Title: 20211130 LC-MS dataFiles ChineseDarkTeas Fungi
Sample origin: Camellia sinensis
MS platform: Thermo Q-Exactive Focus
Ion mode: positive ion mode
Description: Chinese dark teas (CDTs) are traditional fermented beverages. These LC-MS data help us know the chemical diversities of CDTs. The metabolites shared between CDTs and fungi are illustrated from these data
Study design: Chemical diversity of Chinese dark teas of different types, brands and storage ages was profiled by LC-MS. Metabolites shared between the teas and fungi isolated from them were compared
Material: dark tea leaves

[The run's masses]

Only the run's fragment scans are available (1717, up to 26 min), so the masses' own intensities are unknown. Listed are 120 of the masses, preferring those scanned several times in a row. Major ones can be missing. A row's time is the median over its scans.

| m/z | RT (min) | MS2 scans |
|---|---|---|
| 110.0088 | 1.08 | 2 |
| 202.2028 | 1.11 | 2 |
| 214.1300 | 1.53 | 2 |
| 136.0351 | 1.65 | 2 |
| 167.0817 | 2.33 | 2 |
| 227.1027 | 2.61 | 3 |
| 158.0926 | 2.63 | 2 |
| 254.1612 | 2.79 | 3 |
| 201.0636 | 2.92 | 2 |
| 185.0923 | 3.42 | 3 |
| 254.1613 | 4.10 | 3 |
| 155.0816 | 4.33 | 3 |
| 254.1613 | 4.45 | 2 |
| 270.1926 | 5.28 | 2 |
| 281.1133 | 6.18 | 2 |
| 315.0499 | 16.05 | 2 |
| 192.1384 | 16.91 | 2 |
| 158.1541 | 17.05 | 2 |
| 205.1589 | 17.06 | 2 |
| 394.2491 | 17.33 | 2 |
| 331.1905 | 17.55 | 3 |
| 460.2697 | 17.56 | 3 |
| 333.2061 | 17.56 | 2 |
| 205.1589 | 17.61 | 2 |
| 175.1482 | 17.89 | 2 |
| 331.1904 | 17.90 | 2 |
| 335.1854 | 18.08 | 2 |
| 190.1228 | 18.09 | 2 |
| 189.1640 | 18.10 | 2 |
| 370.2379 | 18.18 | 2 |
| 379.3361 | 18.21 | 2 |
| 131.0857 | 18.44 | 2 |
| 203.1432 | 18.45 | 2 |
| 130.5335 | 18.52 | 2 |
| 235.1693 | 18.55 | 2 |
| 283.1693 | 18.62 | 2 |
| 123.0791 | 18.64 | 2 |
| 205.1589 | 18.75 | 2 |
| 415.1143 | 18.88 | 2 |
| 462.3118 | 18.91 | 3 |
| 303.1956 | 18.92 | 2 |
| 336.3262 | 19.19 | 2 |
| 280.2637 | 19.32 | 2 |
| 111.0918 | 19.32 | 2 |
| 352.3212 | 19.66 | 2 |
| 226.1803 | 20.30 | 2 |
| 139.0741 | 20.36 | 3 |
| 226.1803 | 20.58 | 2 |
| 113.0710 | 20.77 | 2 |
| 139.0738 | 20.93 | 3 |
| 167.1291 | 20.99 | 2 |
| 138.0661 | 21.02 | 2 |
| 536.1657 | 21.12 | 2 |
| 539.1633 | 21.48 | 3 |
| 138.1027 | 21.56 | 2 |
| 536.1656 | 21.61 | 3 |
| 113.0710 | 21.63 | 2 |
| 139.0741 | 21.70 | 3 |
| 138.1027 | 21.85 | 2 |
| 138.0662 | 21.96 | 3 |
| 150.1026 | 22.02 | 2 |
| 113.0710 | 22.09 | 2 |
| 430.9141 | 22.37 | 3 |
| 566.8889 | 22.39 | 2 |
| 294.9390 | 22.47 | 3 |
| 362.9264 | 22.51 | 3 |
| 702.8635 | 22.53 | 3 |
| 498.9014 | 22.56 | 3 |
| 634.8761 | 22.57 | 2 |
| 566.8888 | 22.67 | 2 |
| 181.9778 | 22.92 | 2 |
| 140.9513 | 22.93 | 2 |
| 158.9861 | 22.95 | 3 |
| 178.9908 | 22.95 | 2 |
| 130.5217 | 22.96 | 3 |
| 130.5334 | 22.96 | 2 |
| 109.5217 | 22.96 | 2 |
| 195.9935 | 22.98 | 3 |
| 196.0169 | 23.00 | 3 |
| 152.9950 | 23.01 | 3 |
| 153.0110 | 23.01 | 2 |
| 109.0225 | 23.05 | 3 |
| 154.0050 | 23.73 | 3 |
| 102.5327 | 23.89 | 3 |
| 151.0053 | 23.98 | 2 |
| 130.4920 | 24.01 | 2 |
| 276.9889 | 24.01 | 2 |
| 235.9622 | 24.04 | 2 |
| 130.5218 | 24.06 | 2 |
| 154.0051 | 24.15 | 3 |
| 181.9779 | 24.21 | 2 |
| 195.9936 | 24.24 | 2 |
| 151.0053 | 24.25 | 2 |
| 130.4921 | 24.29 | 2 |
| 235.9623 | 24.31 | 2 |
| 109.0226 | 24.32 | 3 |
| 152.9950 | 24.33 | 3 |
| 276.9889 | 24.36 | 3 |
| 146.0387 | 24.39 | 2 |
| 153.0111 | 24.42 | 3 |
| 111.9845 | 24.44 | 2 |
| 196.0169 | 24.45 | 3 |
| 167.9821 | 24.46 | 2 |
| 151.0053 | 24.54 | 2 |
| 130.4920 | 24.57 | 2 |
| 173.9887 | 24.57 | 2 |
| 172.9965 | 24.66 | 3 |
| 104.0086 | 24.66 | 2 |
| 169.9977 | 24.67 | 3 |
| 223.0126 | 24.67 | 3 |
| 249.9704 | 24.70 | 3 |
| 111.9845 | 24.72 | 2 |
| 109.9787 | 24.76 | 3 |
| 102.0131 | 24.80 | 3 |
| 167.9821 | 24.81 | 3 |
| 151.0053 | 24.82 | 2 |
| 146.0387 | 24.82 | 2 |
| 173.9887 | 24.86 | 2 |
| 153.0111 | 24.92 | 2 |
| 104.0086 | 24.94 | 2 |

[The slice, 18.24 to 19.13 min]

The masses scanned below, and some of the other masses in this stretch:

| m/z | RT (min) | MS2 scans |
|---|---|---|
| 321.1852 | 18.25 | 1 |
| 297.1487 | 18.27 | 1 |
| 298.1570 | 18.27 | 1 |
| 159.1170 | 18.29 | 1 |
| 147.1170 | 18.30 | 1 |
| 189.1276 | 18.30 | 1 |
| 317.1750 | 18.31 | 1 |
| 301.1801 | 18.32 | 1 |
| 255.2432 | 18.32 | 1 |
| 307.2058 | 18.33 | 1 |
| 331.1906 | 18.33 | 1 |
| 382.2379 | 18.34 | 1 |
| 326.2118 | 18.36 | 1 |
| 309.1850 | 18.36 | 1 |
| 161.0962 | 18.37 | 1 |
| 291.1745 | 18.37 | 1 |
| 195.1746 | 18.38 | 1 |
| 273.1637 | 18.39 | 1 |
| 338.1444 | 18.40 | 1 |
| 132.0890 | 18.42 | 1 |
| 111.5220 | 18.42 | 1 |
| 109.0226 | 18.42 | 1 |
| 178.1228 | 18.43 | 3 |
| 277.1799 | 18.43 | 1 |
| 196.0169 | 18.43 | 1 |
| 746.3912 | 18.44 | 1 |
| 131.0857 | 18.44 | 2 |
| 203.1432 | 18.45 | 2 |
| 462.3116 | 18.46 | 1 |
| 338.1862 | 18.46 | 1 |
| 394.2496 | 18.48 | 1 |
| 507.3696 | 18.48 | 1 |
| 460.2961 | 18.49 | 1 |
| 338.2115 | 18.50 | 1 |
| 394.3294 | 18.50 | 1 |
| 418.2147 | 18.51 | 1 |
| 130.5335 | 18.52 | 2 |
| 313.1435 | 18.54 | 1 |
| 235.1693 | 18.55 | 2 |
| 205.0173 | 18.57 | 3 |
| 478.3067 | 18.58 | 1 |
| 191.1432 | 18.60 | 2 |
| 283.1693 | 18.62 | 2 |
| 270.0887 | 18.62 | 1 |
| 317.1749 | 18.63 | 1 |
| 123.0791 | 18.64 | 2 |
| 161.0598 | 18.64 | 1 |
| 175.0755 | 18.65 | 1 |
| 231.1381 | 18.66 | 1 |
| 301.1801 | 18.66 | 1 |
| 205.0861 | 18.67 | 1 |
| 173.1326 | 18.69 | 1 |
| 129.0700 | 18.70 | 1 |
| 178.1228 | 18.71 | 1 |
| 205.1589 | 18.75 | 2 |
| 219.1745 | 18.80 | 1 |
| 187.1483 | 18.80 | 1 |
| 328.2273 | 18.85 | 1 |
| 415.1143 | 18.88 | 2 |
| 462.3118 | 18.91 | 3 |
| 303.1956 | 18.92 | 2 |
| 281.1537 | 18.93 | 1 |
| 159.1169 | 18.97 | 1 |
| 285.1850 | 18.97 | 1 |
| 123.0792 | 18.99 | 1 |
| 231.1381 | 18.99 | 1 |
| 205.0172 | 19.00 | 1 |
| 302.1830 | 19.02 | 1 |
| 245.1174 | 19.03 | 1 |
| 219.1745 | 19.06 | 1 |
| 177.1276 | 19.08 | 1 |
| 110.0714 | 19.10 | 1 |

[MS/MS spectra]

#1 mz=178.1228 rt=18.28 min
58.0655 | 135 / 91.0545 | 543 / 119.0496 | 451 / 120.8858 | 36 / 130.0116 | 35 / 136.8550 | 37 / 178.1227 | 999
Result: The ion is C11H16NO+.
Ranked candidates for C11H16NO [M]+: (3-formylphenyl)methyl-trimethylazanium, C[N+](C)(C)Cc1cccc(C=O)c1, p=0.34 | (2-formylphenyl)methyl-trimethylazanium, C[N+](C)(C)Cc1ccccc1C=O, p=0.27 | trimethyl(phenacyl)azanium, C[N+](C)(C)CC(=O)c1ccccc1, p=0.16 | (4-formylphenyl)methyl-trimethylazanium, C[N+](C)(C)Cc1ccc(C=O)cc1, p=0.04 | other, p=0.19

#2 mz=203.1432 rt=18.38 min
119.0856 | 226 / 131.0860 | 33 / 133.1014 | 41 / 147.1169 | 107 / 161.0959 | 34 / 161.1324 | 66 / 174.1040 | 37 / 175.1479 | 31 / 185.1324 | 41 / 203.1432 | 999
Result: The ion is C14H19O+.

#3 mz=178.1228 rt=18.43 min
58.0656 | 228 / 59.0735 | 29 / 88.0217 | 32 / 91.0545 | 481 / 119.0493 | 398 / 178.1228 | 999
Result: The ion is C11H16NO+.
Ranked candidates for C11H16NO [M]+: (3-formylphenyl)methyl-trimethylazanium, C[N+](C)(C)Cc1cccc(C=O)c1, p=0.34 | (2-formylphenyl)methyl-trimethylazanium, C[N+](C)(C)Cc1ccccc1C=O, p=0.27 | trimethyl(phenacyl)azanium, C[N+](C)(C)CC(=O)c1ccccc1, p=0.16 | (4-formylphenyl)methyl-trimethylazanium, C[N+](C)(C)Cc1ccc(C=O)cc1, p=0.04 | other, p=0.19

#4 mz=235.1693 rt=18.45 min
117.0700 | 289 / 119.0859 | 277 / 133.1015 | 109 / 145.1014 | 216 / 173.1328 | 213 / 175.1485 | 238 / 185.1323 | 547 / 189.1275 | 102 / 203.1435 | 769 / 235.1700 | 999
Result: The ion is C15H23O2+.

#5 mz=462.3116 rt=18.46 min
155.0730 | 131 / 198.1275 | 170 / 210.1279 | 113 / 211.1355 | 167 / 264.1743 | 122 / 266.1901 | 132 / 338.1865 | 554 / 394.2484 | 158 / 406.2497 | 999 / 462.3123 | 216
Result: Level 3: C29H39N3O2 | [M+H]+ | echinulin or isomer | C=CC(C)(C)c1[nH]c2c(CC=C(C)C)cc(CC=C(C)C)cc2c1CC1NC(=O)C(C)NC1=O. Compound class: Carboxylic acids and derivatives.

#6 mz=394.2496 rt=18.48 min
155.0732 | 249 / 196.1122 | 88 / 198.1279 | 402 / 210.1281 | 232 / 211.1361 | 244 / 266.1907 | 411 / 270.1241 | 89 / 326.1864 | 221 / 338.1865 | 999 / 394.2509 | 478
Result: The ion is C24H32N3O2+.

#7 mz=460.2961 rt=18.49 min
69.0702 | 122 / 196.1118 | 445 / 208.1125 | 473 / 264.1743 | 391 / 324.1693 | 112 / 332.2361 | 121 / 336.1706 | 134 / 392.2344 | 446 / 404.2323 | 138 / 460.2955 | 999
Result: C29H38N3O2+; most likely C29H37N3O2 as [M+H]+. No structure assigned.
Ranked candidates for C29H37N3O2 [M+H]+: C=CC(C)(C)c1[nH]c2c(C=CC(=C)C)cc(CC=C(C)C)cc2c1CC1N=C(O)C(C)N=C1O (in silico), p=0.07 | C=CC(C)(C)c1[nH]c2c(C=CC(=C)C)c(CC=C(C)C)ccc2c1CC1NC(=O)C(C)NC1=O (in silico), p=0.05 | C=CC(C)(C)c1[nH]c2ccc(C=CC(=C)C)c(CC=C(C)C)c2c1CC1NC(=O)C(C)NC1=O (in silico), p=0.03 | other, p=0.85

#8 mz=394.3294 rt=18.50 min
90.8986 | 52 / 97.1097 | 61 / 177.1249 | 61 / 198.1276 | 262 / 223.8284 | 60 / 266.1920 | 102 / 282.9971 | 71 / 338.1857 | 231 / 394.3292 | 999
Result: The ion is C22H45NNaO3+. Another ion of the same compound would help confirm this.

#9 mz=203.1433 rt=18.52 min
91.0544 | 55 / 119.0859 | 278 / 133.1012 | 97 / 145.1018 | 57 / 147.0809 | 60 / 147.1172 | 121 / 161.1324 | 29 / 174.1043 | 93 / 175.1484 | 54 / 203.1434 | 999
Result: The ion is C14H19O+.

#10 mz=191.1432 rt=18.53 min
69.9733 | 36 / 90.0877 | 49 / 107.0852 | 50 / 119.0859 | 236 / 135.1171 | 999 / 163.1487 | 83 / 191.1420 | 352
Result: The ion is C13H19O+.

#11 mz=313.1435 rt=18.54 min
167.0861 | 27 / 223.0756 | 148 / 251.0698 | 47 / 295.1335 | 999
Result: C19H21O4+; most likely C19H20O4 as [M+H]+. No structure assigned.

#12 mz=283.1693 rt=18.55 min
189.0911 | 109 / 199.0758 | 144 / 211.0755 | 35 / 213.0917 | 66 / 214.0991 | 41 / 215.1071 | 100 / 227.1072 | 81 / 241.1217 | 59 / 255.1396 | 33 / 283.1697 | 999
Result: The ion is C19H23O2+.
Ranked candidates for C19H22O2 [M+H]+: Miltirone, CC(C)C1=Cc2ccc3c(c2C(=O)C1=O)CCCC3(C)C, p=0.25 | other, p=0.75

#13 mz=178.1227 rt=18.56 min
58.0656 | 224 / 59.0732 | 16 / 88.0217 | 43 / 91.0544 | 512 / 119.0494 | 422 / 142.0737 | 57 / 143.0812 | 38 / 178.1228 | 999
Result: The ion is C11H16NO+.
Ranked candidates for C11H16NO [M]+: (3-formylphenyl)methyl-trimethylazanium, C[N+](C)(C)Cc1cccc(C=O)c1, p=0.34 | (2-formylphenyl)methyl-trimethylazanium, C[N+](C)(C)Cc1ccccc1C=O, p=0.27 | trimethyl(phenacyl)azanium, C[N+](C)(C)CC(=O)c1ccccc1, p=0.16 | (4-formylphenyl)methyl-trimethylazanium, C[N+](C)(C)Cc1ccc(C=O)cc1, p=0.04 | other, p=0.19

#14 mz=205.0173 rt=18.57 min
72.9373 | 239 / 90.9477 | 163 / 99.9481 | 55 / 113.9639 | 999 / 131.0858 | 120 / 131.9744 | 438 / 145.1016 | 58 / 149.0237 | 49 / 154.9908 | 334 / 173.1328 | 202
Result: Reads as inorganic or metal-containing ion.

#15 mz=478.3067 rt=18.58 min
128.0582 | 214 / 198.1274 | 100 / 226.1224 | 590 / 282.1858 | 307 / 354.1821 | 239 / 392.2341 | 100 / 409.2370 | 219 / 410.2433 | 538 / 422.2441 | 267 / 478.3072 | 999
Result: C29H40N3O3+; most likely C29H39N3O3 as [M+H]+. No structure assigned.

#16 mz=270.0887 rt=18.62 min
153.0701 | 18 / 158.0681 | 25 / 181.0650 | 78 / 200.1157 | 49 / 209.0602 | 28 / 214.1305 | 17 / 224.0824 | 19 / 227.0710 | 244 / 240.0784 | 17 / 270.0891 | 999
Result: Ranked ion formulas (unconfirmed): C12H17NO4P+, score 0.23. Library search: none.

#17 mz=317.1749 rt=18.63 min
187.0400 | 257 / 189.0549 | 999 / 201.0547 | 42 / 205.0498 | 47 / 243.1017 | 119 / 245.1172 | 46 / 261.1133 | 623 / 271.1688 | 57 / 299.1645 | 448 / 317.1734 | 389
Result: C19H25O4+; most likely C19H24O4 as [M+H]+. No structure assigned.
Ranked candidates for C19H24O4 [M+H]+: CCCC(O)C1C=Cc2c(cc(CC=C(C)C)c(O)c2C=O)O1, p=0.22 | CC(C)=CCc1cc(C=CC(=O)O)cc2c1OC(C(C)(C)O)C2, p=0.06 | CC(C)=CCc1cc(C=CC(=O)O)cc2c1OC(C)(C)C(O)C2, p=0.03 | other, p=0.69

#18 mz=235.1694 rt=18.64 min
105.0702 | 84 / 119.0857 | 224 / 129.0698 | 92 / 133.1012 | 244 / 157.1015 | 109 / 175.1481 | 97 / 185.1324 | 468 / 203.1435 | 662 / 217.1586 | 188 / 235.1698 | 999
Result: The ion is C15H23O2+.

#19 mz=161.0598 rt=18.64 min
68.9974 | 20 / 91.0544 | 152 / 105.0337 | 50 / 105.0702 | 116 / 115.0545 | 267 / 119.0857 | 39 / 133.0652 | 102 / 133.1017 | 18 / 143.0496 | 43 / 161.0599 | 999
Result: C10H9O2+; most likely C10H8O2 as [M+H]+. No structure assigned.

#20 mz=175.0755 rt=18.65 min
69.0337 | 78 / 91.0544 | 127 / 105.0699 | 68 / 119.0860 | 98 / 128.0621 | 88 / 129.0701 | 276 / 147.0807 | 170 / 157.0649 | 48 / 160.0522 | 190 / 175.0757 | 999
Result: The ion is C11H11O2+. May be an in-source fragment.

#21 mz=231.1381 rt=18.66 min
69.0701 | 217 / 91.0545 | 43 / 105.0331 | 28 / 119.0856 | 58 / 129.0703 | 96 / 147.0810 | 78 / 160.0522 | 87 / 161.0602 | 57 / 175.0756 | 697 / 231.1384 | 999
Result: The ion is C15H19O2+.

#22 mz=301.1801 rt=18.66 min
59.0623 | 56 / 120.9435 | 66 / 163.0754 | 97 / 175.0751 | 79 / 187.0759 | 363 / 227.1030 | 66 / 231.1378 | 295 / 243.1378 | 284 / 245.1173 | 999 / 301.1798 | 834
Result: The ion is C19H25O3+.

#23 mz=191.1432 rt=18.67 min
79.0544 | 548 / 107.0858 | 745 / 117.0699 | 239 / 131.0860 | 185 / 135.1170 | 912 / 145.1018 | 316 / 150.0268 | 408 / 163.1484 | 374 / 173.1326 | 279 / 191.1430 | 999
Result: The ion is C13H19O+.

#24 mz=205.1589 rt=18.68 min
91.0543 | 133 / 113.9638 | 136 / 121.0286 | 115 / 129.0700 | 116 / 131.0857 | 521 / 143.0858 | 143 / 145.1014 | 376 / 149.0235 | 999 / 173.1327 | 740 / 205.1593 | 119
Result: Mass differences fit CH4O to 173.1327. The ion is C14H21O+. A better scan would help confirm this.

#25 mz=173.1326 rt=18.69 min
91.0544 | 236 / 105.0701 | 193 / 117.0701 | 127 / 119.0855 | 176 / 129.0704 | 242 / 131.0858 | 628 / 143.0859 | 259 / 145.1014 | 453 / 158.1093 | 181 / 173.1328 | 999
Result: The ion is C13H17+.

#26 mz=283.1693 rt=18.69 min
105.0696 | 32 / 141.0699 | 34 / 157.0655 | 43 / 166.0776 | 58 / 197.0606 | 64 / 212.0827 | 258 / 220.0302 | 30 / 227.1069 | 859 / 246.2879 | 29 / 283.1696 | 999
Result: Mass differences fit C4H8 to 227.1069. Tentative composition C19H23O2+.
Ranked candidates for C19H22O2 [M+H]+: CC(C)=CCc1c(C)ccc2c1C(=O)C(=O)C(C(C)C)=C2, p=0.09 | Miltirone, CC(C)C1=Cc2ccc3c(c2C(=O)C1=O)CCCC3(C)C, p=0.07 | 2,2,7,8-tetramethyl-5-phenyl-3,4-dihydrochromen-6-ol, Cc1c(C)c2c(c(-c3ccccc3)c1O)CCC(C)(C)O2, p=0.04 | other, p=0.80

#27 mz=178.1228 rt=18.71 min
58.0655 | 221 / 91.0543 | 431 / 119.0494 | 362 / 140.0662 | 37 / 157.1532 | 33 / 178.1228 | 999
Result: C11H16NO+; most likely C11H15NO as [M+H]+. No structure assigned.

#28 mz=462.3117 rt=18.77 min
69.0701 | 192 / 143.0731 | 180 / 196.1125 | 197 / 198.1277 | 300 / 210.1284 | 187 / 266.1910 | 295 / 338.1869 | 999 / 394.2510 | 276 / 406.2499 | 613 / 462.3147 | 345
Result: [M+H]+ of C29H39N3O2. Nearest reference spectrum echinulin, C1(=O)NC(Cc2c(C(C)(C)C=C)[nH]c3c(CC=C(C)C)cc(CC=C(C)C)cc23)C(=O)NC1C; the fit is partial, so an isomer is as likely.

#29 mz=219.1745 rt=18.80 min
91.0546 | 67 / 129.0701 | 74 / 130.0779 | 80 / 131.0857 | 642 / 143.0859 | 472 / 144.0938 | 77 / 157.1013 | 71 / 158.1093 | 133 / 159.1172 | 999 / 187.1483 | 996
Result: The ion is C15H23O+.

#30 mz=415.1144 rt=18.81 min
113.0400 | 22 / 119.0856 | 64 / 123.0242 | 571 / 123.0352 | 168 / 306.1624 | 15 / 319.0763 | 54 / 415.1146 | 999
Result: C26H17F2O3+; most likely C26H16F2O3 as [M+H]+. No structure assigned. Likely class: Benzene and substituted derivatives.
Ranked candidates for C26H16F2O3 [M+H]+: O=C(c1ccc(F)cc1)c1ccc(Oc2ccc(C(=O)c3ccc(F)cc3)cc2)cc1, p=0.49 | O=C(c1ccc(Oc2ccc(C(=O)c3cccc(F)c3)cc2)cc1)c1cccc(F)c1, p=0.05 | other, p=0.46

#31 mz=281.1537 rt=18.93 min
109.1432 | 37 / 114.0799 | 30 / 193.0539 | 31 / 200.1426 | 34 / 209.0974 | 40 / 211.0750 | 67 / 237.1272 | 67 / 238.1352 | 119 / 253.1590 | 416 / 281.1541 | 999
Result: Mass differences fit CO to 253.1590. Tentative composition C19H21O2+.
Ranked candidates for C19H20O2 [M+H]+: CC12C=CC(=O)C=C1CCC1=C2CCC2(C)C(=O)CC=C12, p=0.20 | COc1ccc2c(c1)CCC1=C2CCC2(C)C(=O)C=CC12, p=0.09 | COc1ccc2c(c1)CCC1C2=CCC2(C)C(=O)CC=C12, p=0.09 | other, p=0.62

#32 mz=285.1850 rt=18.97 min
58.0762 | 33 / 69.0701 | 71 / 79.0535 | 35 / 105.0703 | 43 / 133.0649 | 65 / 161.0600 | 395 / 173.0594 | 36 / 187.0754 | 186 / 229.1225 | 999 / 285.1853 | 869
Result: Mass differences fit C4H8 to 229.1225. C19H25O2+; most likely C19H24O2 as [M+H]+. No structure assigned.
Ranked candidates for C19H24O2 [M+H]+: 3-[4-hydroxy-3,5-bis(3-methylbut-2-enyl)phenyl]prop-2-enal, CC(C)=CCc1cc(C=CC=O)cc(CC=C(C)C)c1O, p=0.13 | other, p=0.87

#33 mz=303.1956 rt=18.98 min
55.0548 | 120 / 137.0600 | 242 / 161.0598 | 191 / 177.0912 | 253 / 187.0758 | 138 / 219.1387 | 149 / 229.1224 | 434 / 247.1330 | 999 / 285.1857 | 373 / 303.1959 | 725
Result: [M+H]+ of C19H26O3; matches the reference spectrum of CCCC=CC=Cc1c(O)cc(CCC(C)C)c(O)c1C=O.

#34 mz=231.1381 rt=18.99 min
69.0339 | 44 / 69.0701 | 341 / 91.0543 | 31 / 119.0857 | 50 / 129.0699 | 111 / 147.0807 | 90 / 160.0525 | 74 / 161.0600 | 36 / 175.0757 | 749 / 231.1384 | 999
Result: C15H19O2+; most likely C15H18O2 as [M+H]+. No structure assigned.

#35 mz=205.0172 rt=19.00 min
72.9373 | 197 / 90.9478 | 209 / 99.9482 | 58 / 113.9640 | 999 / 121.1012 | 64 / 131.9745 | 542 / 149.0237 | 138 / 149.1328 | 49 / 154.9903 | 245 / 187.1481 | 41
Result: Reads as inorganic or metal-containing ion.

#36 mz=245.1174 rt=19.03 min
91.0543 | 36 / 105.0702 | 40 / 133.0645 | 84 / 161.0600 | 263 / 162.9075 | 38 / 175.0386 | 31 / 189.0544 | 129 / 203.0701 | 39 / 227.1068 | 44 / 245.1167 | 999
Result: The ion is C15H17O3+.

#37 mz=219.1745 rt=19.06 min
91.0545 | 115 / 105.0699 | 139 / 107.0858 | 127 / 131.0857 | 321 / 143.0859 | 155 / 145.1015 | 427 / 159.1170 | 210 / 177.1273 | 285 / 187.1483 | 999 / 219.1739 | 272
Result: The ion is C15H23O+.

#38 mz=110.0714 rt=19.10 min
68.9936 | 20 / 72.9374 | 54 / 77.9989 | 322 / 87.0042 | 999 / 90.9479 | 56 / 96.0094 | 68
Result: Tentative composition C5H8N3+. A better scan would help confirm this. Much of the strong signal is not assigned to this ion.

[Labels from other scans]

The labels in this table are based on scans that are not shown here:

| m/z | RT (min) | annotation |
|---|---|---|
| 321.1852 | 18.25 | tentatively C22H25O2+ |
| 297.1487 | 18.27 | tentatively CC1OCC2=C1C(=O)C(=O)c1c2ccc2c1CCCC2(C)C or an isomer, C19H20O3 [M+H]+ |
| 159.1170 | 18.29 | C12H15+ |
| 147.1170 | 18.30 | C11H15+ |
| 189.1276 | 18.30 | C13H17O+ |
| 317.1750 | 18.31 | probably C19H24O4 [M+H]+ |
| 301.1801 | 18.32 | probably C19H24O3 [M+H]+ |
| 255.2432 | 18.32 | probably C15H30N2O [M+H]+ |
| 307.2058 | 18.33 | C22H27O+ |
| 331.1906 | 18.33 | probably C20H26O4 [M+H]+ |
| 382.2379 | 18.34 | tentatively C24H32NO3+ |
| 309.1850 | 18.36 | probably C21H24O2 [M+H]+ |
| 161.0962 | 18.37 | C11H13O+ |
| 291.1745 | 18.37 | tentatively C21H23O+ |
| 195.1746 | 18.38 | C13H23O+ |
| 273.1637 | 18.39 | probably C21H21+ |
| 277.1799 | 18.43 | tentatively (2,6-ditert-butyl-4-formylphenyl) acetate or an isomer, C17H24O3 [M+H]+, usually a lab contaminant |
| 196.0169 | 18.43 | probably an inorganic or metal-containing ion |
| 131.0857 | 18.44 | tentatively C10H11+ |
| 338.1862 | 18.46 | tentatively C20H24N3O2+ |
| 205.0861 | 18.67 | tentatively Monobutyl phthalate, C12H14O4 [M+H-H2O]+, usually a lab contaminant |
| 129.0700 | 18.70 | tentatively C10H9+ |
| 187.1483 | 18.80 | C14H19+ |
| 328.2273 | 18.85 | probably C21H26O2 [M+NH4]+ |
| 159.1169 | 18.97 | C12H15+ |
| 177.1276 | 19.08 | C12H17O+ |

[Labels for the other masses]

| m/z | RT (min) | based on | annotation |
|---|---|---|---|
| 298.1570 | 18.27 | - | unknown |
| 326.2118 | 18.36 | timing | probably [M+NH4]+ of the molecule that gives 309.1850 (C21H24O2) |
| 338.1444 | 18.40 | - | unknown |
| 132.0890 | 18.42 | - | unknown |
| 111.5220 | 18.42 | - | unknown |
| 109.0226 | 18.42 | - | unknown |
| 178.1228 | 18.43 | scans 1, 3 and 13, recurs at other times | C11H16NO+ (perhaps background, or a peak's tail) |
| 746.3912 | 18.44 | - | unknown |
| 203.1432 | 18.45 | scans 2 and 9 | C14H19O+ |
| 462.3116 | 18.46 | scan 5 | tentatively echinulin or an isomer, C29H39N3O2 [M+H]+ |
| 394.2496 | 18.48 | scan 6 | C24H32N3O2+ |
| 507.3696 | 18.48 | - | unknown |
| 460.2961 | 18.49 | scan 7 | probably C29H37N3O2 [M+H]+ |
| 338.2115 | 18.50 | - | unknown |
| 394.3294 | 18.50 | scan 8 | probably C22H45NNaO3+ |
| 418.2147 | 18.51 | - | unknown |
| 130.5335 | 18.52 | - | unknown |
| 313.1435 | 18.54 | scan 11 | probably C19H20O4 [M+H]+ |
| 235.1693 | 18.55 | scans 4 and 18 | C15H23O2+ |
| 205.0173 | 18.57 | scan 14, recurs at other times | probably an inorganic or metal-containing ion (perhaps background, or a peak's tail) |
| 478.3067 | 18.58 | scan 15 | probably C29H39N3O3 [M+H]+ |
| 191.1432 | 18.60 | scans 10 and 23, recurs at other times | C13H19O+ (perhaps background, or a peak's tail) |
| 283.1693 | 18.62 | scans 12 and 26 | C19H23O2+ |
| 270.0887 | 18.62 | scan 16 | unknown |
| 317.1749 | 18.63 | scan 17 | probably C19H24O4 [M+H]+ |
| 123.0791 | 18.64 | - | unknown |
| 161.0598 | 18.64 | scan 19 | probably C10H8O2 [M+H]+ |
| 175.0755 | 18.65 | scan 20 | probably C11H11O2+ |
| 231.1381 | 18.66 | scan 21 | C15H19O2+ |
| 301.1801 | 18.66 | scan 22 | C19H25O3+ |
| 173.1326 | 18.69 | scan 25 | C13H17+ |
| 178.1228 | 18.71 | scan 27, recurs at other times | probably C11H15NO [M+H]+ (perhaps background, or a peak's tail) |
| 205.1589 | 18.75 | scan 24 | probably C14H21O+ |
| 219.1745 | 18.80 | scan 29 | C15H23O+ |
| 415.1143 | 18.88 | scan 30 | probably C26H16F2O3 [M+H]+ |
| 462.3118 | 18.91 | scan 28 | tentatively echinulin or an isomer, C29H39N3O2 [M+H]+ |
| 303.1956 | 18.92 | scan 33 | putatively CCCC=CC=Cc1c(O)cc(CCC(C)C)c(O)c1C=O, C19H26O3 [M+H]+ |
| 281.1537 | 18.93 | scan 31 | tentatively C19H21O2+ |
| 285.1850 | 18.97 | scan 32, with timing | probably [M+H-H2O]+ of the molecule that gives 303.1956 (putatively CCCC=CC=Cc1c(O)cc(CCC(C)C)c(O)c1C=O) |
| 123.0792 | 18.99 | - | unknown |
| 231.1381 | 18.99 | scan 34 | probably C15H18O2 [M+H]+ |
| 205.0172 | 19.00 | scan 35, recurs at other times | probably an inorganic or metal-containing ion (perhaps background, or a peak's tail) |
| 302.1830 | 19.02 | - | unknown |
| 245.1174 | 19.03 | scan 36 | C15H17O3+ |
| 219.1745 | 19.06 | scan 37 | C15H23O+ |
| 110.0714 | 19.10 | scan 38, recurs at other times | tentatively C5H8N3+ (the spectrum may be mixed) (perhaps background, or a peak's tail) |

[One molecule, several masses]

- At 18.36 min, 2 masses probably come from one molecule, C21H24O2: 309.1850 [M+H]+ and 326.2118 [M+NH4]+.
- At 18.92 min, 2 masses probably come from one molecule, putatively CCCC=CC=Cc1c(O)cc(CCC(C)C)c(O)c1C=O (C19H26O3): 303.1956 [M+H]+ and 285.1850 [M+H-H2O]+.